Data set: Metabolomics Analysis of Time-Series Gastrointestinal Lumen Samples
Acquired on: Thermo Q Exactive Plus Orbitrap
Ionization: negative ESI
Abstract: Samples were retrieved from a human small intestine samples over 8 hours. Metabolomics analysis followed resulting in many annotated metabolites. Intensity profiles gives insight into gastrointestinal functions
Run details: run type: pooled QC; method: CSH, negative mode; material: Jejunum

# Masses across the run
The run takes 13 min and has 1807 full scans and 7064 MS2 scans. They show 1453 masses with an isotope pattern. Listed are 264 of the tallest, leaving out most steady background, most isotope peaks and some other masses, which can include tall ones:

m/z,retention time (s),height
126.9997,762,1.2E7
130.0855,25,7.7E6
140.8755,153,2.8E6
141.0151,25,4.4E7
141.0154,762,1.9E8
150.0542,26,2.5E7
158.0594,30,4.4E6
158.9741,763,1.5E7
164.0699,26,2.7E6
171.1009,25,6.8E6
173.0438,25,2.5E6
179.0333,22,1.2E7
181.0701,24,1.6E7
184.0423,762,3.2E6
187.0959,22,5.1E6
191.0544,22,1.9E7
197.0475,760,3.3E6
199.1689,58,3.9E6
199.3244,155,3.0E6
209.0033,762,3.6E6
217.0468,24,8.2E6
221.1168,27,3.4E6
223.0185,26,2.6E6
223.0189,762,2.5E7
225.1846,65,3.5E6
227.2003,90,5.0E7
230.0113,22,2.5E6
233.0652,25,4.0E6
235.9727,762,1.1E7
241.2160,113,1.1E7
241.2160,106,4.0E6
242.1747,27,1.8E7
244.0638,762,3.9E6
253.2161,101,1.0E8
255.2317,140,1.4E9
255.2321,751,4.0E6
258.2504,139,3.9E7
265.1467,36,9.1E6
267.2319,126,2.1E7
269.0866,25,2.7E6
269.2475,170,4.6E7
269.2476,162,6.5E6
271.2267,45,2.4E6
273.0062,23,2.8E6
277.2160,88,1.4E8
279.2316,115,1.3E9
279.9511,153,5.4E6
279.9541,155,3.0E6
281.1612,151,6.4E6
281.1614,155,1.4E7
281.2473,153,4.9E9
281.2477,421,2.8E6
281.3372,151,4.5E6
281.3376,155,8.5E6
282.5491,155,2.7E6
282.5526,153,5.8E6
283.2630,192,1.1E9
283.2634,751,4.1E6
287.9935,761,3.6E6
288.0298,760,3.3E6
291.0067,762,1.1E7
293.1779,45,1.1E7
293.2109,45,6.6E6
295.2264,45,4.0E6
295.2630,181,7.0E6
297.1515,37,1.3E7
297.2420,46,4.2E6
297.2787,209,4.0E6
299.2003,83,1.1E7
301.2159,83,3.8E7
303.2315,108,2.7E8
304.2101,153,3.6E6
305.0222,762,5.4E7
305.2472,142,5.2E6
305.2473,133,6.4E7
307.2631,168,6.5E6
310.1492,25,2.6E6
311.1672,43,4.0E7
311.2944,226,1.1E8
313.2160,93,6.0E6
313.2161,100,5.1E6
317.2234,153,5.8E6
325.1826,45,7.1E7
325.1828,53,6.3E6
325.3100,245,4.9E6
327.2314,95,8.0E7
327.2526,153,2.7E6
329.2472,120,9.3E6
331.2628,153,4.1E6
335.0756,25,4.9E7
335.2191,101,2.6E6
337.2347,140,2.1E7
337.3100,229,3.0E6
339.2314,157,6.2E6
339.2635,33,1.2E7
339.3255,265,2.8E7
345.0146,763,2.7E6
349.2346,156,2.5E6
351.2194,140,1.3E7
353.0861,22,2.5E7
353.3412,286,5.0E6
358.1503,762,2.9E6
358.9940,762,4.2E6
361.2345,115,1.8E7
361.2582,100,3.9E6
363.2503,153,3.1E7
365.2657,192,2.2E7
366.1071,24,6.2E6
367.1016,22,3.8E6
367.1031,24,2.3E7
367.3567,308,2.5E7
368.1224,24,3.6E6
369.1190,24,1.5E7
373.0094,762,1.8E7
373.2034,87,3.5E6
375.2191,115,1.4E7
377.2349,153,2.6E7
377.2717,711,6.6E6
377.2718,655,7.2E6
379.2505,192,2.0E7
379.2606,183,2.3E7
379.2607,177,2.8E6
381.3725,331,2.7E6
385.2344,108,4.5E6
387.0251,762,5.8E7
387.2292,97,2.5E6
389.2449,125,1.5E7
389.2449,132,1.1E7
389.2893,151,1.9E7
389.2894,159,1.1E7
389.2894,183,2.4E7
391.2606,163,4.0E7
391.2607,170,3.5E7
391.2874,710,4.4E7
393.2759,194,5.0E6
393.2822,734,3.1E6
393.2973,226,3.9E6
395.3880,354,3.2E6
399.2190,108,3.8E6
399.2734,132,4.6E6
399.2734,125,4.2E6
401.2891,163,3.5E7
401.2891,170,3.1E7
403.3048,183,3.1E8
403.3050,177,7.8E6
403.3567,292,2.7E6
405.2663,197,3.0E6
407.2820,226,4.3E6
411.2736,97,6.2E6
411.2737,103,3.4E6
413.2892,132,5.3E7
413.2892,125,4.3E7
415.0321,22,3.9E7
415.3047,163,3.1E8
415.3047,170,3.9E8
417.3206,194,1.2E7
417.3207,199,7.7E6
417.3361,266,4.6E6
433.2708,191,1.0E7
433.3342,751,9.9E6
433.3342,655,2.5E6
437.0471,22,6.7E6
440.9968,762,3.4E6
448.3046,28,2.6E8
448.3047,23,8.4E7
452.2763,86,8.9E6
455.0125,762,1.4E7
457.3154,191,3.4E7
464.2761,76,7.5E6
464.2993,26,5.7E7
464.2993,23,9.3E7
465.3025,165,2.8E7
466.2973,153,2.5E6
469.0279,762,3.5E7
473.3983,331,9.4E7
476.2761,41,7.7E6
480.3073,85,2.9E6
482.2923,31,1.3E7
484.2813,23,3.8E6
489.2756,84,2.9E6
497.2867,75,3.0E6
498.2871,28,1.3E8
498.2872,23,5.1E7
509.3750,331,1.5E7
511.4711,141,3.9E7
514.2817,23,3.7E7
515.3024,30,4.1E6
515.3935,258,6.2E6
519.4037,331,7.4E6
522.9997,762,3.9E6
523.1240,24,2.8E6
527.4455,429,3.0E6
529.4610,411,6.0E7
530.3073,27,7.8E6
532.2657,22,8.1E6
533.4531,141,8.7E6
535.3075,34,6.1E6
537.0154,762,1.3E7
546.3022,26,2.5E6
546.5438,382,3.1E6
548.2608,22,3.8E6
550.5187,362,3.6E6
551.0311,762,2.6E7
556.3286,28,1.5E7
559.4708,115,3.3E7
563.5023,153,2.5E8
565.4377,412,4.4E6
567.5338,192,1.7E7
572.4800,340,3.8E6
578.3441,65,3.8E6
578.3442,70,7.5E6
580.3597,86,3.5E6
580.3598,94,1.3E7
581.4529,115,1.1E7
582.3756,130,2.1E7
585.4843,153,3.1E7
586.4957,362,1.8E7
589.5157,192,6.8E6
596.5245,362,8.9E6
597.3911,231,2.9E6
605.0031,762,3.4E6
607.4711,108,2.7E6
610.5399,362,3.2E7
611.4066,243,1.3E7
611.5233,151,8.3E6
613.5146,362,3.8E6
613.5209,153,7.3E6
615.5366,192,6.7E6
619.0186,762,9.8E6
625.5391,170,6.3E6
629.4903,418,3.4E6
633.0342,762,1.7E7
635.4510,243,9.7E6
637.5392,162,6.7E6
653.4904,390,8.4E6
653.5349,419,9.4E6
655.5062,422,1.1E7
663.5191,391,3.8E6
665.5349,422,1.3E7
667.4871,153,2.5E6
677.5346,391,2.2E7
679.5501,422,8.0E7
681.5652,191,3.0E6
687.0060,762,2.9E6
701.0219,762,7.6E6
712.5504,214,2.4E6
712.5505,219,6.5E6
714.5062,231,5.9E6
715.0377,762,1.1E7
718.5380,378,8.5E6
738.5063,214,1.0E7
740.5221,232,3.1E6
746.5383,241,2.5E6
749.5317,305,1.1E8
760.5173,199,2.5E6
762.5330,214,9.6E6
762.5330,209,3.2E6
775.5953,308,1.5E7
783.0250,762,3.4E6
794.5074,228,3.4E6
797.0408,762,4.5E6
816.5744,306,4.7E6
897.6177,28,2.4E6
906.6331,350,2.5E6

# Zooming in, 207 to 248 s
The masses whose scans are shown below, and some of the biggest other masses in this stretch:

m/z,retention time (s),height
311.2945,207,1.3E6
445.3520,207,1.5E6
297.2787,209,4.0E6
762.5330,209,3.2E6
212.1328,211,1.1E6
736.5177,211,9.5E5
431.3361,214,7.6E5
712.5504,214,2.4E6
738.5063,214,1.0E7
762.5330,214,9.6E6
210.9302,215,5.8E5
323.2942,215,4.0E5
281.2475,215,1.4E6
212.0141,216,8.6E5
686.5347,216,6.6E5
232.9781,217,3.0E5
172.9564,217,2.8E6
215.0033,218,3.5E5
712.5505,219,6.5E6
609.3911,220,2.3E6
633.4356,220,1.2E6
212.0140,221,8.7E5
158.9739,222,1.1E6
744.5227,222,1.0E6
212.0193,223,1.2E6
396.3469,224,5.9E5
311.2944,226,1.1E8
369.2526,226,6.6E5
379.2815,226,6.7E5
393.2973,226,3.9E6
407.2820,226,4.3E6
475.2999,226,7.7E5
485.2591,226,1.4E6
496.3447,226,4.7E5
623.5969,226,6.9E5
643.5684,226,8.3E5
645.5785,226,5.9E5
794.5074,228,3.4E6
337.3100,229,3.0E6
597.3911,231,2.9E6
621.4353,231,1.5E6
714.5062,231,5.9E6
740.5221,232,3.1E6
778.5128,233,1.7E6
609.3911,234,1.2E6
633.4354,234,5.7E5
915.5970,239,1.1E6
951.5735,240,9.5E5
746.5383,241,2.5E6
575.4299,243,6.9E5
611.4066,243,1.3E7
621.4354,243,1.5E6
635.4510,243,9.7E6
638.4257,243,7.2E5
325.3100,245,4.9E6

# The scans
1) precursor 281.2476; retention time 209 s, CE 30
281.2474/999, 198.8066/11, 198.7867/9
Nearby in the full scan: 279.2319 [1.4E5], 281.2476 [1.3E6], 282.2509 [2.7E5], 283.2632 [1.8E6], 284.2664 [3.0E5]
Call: Best ion formula, uncertain: C18H33O2-. This scan alone may not settle the call.

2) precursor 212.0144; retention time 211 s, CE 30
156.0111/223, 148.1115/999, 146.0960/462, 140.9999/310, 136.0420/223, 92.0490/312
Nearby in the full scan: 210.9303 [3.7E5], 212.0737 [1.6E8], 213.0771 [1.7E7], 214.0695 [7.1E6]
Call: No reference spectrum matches. No confident formula. The spectrum may be mixed.

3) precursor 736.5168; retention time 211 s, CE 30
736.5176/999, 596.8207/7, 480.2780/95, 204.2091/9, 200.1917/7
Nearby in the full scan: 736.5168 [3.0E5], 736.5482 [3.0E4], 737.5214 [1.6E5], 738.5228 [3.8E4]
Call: Best ion formula, uncertain: C42H74NO7S-. (p = 0.64).
Peaks:
480.2780 C26H42NO5S-
736.5176 C42H74NO7S- (precursor)
Ranked candidates for C42H75NO7S [M-H]-:
CCCCCCCCCCCCCCCC(=O)OC1CCC2(C)C(CCC3C2CC(O)C2(C)C(C(C)CCC(=O)NCCS(=O)(=O)O)CCC32)C1 (33%)
something else (67%)

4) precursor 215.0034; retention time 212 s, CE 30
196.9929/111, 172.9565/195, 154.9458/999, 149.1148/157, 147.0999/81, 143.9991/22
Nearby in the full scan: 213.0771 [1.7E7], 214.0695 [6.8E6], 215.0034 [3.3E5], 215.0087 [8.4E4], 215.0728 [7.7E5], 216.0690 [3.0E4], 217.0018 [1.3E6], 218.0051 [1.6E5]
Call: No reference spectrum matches. Ranked ion formulas (unconfirmed): C8H8ClN2OS-, score 0.37; C10H9Cl2O-, score 0.30. The spectrum may be mixed.

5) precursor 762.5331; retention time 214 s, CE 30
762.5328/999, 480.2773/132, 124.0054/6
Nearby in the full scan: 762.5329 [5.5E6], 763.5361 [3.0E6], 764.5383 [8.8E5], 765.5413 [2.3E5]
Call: Best ion formula, uncertain: C44H76NO7S-. (p = 0.68). Likely class: Steroids and steroid derivatives.
Peaks:
480.2773 C26H42NO5S-
762.5328 C44H76NO7S- (precursor)
Ranked candidates for C44H77NO7S [M-H]-:
CCCCCCCCC=CCCCCCCCC(=O)OC1CCC2(C)C(CCC3C2CC(O)C2(C)C(C(C)CCC(=O)NCCS(=O)(=O)O)CCC32)C1 (35%)
something else (65%)

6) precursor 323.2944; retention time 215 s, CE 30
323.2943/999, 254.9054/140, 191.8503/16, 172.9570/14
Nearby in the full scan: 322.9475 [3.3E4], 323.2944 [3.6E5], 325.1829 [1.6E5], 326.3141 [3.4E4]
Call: Best ion formula, uncertain: C21H39O2-.

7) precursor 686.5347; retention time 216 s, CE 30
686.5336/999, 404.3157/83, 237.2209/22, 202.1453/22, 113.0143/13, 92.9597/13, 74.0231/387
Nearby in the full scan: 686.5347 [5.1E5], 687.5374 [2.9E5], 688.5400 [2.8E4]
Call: Best ion formula, uncertain: C42H72NO6-.

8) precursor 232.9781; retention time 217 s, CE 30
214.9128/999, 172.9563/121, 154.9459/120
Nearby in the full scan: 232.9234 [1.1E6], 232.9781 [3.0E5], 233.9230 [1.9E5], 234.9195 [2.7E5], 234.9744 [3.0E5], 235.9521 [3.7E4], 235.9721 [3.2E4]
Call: Likely inorganic or metal-containing ion. (p = 0.80) The spectrum may be mixed.

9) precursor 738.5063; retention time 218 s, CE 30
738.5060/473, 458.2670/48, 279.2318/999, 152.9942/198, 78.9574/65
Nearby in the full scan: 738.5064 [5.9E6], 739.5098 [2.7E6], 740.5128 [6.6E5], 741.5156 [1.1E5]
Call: Ion C41H73NO8P-, likely [M-H]- of C41H74NO8P; structure open. (p = 1.00).
Peaks:
152.9942 C3H6O5P-
279.2318 C18H31O2-
458.2670 C23H41NO6P-
738.5060 C41H73NO8P- (precursor)

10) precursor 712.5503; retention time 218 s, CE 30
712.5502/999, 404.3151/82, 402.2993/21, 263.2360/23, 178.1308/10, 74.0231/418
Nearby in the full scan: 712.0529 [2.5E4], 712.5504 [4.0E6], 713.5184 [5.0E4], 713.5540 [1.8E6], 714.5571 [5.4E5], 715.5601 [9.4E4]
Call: Ion C44H74NO6-, likely [M-H]- of C44H75NO6; structure open.

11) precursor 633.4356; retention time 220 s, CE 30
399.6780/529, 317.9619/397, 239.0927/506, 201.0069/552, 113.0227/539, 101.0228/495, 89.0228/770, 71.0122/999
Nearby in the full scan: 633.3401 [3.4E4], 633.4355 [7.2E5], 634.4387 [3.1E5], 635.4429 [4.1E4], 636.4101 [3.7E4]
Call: Best ion formula, uncertain: C37H61O8-. This scan alone may not settle the call. Much of the strong signal is not assigned to this ion.

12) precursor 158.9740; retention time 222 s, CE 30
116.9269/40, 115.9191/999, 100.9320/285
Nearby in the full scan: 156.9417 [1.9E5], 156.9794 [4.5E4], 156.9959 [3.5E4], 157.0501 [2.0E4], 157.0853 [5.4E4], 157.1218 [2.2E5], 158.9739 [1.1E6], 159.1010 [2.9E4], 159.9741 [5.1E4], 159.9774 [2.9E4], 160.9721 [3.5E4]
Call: Likely inorganic or metal-containing ion. (p = 0.80)

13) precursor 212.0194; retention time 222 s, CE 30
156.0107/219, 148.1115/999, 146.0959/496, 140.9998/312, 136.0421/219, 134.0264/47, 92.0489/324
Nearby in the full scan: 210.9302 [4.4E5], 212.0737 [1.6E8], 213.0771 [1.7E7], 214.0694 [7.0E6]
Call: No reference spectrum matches. No confident formula. The spectrum may be mixed.

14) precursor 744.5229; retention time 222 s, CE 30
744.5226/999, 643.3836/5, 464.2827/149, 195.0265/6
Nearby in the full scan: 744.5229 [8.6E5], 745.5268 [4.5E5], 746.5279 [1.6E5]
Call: Best ion formula, uncertain: C44H74NO6S-. This ion alone may not settle the call. (p = 0.73).
Peaks:
464.2827 C26H42NO4S-
744.5226 C44H74NO6S- (precursor)

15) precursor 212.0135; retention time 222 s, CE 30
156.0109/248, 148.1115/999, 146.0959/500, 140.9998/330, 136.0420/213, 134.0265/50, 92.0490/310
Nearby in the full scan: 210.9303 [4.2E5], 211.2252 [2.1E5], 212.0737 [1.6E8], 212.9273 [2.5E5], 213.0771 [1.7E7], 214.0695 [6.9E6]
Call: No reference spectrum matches. No confident formula. The spectrum may be mixed.

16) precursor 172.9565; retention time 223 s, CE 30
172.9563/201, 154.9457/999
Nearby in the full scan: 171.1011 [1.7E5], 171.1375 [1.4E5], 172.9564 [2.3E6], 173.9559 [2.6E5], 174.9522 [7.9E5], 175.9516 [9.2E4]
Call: Best ion formula, uncertain: C7H3Cl2O-. Possibly formed in the source. (p = 0.83)

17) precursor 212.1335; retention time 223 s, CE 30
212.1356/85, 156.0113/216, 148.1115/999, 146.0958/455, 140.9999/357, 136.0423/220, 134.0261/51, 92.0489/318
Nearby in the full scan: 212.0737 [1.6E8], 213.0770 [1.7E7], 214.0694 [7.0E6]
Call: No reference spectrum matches. No confident formula. The spectrum may be mixed.

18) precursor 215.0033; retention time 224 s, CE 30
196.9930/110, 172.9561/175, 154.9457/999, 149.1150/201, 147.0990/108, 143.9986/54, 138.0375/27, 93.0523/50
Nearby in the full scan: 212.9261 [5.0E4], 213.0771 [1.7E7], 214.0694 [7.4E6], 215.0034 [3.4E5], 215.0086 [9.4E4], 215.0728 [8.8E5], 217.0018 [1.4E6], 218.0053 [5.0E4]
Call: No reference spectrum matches. Ranked ion formulas (unconfirmed): C10H9Cl2O-, score 0.54. The first would be C10H10Cl2O as [M-H]-. If C10H9Cl2O-: fragment formulas: 196.9930 C10H7Cl2-, 172.9561 C7H3Cl2O-. The spectrum may be mixed.

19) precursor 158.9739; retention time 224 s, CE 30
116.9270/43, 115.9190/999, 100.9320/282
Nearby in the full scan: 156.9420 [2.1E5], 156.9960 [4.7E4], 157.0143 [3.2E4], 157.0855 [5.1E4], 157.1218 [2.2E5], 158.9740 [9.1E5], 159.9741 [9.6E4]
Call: Likely inorganic or metal-containing ion. (p = 0.80)

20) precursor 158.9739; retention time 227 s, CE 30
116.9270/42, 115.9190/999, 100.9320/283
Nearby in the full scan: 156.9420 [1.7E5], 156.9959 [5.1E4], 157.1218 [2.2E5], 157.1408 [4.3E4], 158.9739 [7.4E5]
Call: Likely inorganic or metal-containing ion. (p = 0.80)

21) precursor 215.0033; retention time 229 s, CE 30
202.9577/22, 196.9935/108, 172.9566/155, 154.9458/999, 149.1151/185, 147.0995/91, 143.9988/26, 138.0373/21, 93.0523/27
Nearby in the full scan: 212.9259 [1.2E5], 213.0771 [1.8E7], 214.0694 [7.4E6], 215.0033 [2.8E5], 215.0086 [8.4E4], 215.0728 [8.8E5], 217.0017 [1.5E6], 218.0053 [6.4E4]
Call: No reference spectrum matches. Ranked ion formulas (unconfirmed): C8H8ClN2OS-, score 0.39. The spectrum may be mixed.

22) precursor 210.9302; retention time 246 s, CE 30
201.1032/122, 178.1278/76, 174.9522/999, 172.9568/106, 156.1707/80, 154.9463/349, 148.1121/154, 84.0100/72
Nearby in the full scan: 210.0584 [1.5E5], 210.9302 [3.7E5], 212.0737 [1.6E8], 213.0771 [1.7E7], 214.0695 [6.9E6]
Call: Likely inorganic or metal-containing ion. (p = 0.80)

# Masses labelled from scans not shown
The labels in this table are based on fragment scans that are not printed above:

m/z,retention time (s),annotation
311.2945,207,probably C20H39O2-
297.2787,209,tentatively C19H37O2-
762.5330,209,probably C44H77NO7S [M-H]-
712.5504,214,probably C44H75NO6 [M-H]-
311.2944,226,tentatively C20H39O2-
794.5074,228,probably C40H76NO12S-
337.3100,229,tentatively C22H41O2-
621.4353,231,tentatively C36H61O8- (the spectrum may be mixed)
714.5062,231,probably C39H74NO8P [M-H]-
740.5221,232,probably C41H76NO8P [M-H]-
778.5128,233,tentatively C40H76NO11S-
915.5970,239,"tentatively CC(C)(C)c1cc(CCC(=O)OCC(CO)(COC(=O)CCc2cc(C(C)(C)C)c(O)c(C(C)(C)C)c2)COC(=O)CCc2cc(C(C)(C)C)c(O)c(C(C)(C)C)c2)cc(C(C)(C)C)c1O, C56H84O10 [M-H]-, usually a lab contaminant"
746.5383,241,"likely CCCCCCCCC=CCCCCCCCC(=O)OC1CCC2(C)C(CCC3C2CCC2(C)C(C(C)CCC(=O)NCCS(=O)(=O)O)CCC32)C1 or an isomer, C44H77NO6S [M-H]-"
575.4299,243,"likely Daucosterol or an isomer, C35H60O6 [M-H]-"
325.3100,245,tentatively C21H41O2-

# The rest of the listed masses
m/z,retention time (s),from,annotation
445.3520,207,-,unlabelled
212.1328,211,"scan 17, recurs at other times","unlabelled (perhaps background, or a peak's tail)"
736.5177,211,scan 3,tentatively C42H74NO7S-
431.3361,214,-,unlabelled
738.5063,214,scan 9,probably C41H74NO8P [M-H]-
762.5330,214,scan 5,tentatively C44H76NO7S-
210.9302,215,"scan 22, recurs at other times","probably an inorganic or metal-containing ion (perhaps background, or a peak's tail)"
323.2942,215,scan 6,tentatively C21H39O2-
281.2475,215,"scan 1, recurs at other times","tentatively C18H33O2- (perhaps background, or a peak's tail)"
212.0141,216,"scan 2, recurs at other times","unlabelled (perhaps background, or a peak's tail)"
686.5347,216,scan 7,tentatively C42H72NO6-
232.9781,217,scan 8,probably an inorganic or metal-containing ion
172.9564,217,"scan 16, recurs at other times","tentatively C7H3Cl2O- (perhaps background, or a peak's tail)"
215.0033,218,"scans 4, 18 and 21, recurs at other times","unlabelled (perhaps background, or a peak's tail)"
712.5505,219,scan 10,probably C44H75NO6 [M-H]-
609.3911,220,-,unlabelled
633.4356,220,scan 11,tentatively C37H61O8- (the spectrum may be mixed)
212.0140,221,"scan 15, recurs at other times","unlabelled (perhaps background, or a peak's tail)"
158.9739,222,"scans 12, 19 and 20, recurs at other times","probably an inorganic or metal-containing ion (perhaps background, or a peak's tail)"
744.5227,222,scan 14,tentatively C44H74NO6S-
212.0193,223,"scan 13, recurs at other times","unlabelled (perhaps background, or a peak's tail)"
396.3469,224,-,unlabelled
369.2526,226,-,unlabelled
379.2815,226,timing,probably [M-H+HCOONa]- of the molecule that gives 311.2944 (tentatively C20H40O2)
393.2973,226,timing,probably [M-H+CH3COONa]- of the molecule that gives 311.2944 (tentatively C20H40O2)
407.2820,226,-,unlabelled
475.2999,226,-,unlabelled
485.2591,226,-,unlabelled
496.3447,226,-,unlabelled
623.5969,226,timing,probably [2M-H]- of the molecule that gives 311.2944 (tentatively C20H40O2)
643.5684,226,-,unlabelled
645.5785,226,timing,probably [2M+Na-2H]- of the molecule that gives 311.2944 (tentatively C20H40O2)
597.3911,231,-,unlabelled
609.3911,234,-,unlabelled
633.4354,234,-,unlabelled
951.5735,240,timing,"probably [M+Cl]- of the molecule that gives 915.5970 (C56H84O10), usually a lab contaminant"
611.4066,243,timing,probably [M+Cl]- of the molecule that gives 575.4299 (likely Daucosterol or an isomer)
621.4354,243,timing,probably [M+HCOO]- of the molecule that gives 575.4299 (likely Daucosterol or an isomer)
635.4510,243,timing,probably [M+CH3COO]- of the molecule that gives 575.4299 (likely Daucosterol or an isomer)
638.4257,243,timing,probably [M+NO3]- of the molecule that gives 575.4299 (likely Daucosterol or an isomer)

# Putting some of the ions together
- At 226 s, 5 masses probably come from one molecule, C20H40O2: 311.2944 [M-H]-, 379.2815 [M-H+HCOONa]-, 393.2973 [M-H+CH3COONa]-, 623.5969 [2M-H]- and 645.5785 [2M+Na-2H]-.
- At 239 s, 2 masses probably come from one molecule, tentatively CC(C)(C)c1cc(CCC(=O)OCC(CO)(COC(=O)CCc2cc(C(C)(C)C)c(O)c(C(C)(C)C)c2)COC(=O)CCc2cc(C(C)(C)C)c(O)c(C(C)(C)C)c2)cc(C(C)(C)C)c1O (C56H84O10), usually a lab contaminant: 915.5970 [M-H]- and 951.5735 [M+Cl]-.
- At 243 s, 5 masses probably come from one molecule, likely Daucosterol or an isomer (C35H60O6): 575.4299 [M-H]-, 621.4354 [M+HCOO]-, 635.4510 [M+CH3COO]-, 611.4066 [M+Cl]- and 638.4257 [M+NO3]-.